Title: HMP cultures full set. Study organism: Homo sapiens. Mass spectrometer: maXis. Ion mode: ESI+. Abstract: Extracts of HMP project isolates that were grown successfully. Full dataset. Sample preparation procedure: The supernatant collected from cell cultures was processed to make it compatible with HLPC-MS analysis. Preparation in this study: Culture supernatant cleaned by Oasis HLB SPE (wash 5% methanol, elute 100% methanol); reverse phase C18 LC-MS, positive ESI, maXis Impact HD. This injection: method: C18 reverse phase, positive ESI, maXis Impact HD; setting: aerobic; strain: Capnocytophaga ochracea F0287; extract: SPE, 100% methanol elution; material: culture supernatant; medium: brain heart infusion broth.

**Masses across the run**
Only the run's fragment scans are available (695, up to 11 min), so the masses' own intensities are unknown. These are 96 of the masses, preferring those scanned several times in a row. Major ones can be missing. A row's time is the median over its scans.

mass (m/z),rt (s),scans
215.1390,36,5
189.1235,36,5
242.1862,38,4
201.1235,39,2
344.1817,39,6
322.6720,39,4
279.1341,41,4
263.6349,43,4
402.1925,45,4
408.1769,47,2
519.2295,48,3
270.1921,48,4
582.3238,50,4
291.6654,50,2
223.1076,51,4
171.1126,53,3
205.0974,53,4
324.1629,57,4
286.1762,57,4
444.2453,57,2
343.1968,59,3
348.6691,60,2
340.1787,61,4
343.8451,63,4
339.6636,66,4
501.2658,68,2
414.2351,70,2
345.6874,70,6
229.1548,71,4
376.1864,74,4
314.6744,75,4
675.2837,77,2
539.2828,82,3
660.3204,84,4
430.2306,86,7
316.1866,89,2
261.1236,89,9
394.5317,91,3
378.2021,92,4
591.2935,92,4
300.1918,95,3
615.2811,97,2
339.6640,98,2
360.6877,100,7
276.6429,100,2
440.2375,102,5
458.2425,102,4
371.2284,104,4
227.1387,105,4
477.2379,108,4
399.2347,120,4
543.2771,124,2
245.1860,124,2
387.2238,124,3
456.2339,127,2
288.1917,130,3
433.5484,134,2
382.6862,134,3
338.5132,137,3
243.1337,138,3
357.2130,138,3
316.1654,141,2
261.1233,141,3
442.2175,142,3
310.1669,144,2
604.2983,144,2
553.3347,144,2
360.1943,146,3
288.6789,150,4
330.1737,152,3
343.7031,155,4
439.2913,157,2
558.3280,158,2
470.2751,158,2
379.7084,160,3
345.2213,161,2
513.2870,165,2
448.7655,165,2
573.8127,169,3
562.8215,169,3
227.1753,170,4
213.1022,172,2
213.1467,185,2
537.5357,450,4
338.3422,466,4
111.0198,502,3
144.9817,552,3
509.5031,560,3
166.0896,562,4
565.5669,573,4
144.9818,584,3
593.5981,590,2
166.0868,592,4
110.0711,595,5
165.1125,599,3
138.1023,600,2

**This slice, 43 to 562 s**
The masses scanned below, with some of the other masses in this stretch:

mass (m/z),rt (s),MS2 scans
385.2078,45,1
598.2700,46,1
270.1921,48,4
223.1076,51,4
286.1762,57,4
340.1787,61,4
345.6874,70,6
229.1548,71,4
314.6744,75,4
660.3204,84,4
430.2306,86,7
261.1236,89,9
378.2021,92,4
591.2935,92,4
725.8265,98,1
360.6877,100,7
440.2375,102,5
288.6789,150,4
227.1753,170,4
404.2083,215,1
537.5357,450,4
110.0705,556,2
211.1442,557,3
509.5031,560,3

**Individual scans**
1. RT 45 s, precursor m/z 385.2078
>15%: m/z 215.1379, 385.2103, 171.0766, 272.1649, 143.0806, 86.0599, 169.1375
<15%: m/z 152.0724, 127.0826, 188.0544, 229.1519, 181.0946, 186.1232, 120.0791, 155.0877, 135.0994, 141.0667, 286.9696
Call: Small ions: 143.0806 C6H11N2O2+, 86.0599 C4H8NO+.

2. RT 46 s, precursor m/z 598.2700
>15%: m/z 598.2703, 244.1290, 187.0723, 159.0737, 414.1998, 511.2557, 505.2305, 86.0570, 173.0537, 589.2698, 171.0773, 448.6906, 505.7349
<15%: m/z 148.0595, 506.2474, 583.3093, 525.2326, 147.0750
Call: Small ions: 173.0537 C6H9N2O4+, 147.0750 C5H11N2O3+.

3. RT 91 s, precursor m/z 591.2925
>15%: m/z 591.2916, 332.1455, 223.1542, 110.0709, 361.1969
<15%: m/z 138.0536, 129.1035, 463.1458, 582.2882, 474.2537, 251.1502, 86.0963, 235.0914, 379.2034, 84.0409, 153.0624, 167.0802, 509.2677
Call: Small ions: 86.0963 C5H12N+. Often a marker: 86.0963 (leucine or isoleucine immonium); isomers are possible.

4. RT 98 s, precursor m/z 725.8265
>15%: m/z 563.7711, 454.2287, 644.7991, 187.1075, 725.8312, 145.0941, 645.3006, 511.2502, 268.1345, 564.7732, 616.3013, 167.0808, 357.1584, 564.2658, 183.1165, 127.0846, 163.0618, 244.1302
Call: Losses from the precursor: C6H10O5 to 563.7711.

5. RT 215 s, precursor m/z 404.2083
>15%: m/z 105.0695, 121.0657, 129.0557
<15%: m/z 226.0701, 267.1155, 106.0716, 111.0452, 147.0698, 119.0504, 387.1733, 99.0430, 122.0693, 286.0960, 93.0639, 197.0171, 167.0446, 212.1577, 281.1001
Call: Tentative composition C23H26N5O2+. This scan alone may not settle the call.
Annotated peaks: 99.0430 = C5H7O2+; 105.0695 = C8H9+; 129.0557 = C9H7N+•; 226.0701 = C11H8N5O+; 281.1001 = C15H13N4O2+; 286.0960 = C18H12N3O+

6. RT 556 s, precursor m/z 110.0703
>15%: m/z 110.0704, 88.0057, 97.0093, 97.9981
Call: Ion C5H8N3+, likely [M+H]+ of C5H7N3; structure open.

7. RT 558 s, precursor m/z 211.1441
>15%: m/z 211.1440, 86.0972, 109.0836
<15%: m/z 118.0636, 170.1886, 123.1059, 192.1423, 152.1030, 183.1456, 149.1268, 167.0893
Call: Ion C11H19N2O2+, likely [M+H]+ of C11H18N2O2; structure open.

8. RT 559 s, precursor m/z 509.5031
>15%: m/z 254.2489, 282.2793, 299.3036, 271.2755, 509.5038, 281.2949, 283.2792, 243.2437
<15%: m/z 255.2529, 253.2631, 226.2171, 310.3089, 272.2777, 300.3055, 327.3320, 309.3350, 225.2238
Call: Ion C32H65N2O2+, likely [M+H]+ of C32H64N2O2; structure open. Likely class: Fatty Acyls.
Ranked candidates for C32H64N2O2 [M+H]+: N-[2-(tetradecanoylamino)ethyl]hexadecanamide, CCCCCCCCCCCCCCCC(=O)NCCNC(=O)CCCCCCCCCCCCC, p=50%; something else, p=50%
Annotated peaks: 226.2171 = C14H28NO+; 243.2437 = C14H31N2O+; 253.2631 = C16H33N2+; 271.2755 = C16H35N2O+; 281.2949 = C18H37N2+; 282.2793 = C18H36NO+; 299.3036 = C18H39N2O+; 310.3089 = C20H40NO+; 509.5038 = precursor

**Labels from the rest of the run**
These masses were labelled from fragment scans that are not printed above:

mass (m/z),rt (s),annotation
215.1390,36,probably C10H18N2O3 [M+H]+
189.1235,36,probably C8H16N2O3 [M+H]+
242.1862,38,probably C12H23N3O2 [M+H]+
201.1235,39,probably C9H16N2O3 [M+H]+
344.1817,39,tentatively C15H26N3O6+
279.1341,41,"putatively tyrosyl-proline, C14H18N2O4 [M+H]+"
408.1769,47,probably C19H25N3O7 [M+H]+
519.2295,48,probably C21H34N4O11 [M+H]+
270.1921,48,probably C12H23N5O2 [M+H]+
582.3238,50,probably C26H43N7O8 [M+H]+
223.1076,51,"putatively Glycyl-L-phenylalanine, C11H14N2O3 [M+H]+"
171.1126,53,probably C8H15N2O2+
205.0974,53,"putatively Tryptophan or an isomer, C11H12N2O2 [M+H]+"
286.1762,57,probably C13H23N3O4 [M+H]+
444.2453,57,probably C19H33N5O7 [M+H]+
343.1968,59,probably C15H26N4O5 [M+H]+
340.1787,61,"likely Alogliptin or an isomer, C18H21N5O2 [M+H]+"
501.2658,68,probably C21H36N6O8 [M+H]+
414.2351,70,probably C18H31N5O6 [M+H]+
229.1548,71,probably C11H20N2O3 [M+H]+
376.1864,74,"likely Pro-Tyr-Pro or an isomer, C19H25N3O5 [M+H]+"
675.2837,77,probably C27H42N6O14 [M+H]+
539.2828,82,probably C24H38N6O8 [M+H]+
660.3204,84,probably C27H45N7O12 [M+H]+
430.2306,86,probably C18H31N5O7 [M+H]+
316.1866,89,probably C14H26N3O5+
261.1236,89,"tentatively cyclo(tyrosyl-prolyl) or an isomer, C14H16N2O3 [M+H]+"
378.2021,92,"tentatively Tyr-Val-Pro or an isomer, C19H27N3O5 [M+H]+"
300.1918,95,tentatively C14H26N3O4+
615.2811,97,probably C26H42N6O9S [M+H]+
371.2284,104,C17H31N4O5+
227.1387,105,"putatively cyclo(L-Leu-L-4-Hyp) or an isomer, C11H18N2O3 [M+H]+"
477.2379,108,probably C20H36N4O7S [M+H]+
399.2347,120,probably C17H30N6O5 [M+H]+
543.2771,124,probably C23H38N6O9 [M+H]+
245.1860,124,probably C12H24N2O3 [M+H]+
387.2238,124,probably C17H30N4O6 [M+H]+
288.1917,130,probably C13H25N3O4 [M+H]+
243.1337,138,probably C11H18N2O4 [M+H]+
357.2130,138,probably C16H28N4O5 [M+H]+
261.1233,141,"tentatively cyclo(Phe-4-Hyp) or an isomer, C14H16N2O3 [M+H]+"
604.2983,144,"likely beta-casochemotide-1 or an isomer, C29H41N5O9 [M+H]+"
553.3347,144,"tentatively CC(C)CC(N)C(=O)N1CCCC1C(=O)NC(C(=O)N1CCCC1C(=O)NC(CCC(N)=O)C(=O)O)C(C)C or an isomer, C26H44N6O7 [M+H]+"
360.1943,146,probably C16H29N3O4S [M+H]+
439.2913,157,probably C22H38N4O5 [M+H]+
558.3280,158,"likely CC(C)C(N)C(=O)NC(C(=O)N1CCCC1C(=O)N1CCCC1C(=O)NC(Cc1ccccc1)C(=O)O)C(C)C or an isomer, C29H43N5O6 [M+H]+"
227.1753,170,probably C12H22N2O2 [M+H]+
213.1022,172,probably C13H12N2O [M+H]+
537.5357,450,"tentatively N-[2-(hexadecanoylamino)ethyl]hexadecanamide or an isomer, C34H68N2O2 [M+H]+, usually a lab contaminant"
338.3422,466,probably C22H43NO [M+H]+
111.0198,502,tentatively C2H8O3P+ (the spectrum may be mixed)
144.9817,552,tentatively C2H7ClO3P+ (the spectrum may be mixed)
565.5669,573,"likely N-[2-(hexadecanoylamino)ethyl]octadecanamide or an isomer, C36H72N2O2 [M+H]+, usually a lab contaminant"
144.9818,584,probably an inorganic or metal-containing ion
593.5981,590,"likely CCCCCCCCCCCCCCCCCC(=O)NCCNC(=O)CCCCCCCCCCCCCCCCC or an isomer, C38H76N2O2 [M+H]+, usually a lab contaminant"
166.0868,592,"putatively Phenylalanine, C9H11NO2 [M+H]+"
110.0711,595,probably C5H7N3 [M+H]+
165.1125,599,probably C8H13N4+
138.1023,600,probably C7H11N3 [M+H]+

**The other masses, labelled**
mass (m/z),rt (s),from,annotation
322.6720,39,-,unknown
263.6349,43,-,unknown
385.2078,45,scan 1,unknown
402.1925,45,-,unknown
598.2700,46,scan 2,unknown
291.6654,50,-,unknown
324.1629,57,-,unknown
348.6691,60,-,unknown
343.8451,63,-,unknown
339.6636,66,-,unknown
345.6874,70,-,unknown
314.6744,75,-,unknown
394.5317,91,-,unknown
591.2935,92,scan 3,unknown
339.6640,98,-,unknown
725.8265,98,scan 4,unknown
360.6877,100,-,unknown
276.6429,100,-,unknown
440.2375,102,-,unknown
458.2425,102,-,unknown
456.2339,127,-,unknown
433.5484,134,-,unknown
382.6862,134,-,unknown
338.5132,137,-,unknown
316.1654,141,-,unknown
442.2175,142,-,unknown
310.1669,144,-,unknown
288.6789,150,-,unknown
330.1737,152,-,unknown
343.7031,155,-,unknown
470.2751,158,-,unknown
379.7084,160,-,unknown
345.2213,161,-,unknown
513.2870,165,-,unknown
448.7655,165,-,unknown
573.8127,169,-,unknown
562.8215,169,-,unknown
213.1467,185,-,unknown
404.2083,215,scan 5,tentatively C23H26N5O2+
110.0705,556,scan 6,probably C5H7N3 [M+H]+
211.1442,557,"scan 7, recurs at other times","probably C11H18N2O2 [M+H]+ (perhaps background, or a peak's tail)"
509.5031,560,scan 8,probably C32H64N2O2 [M+H]+
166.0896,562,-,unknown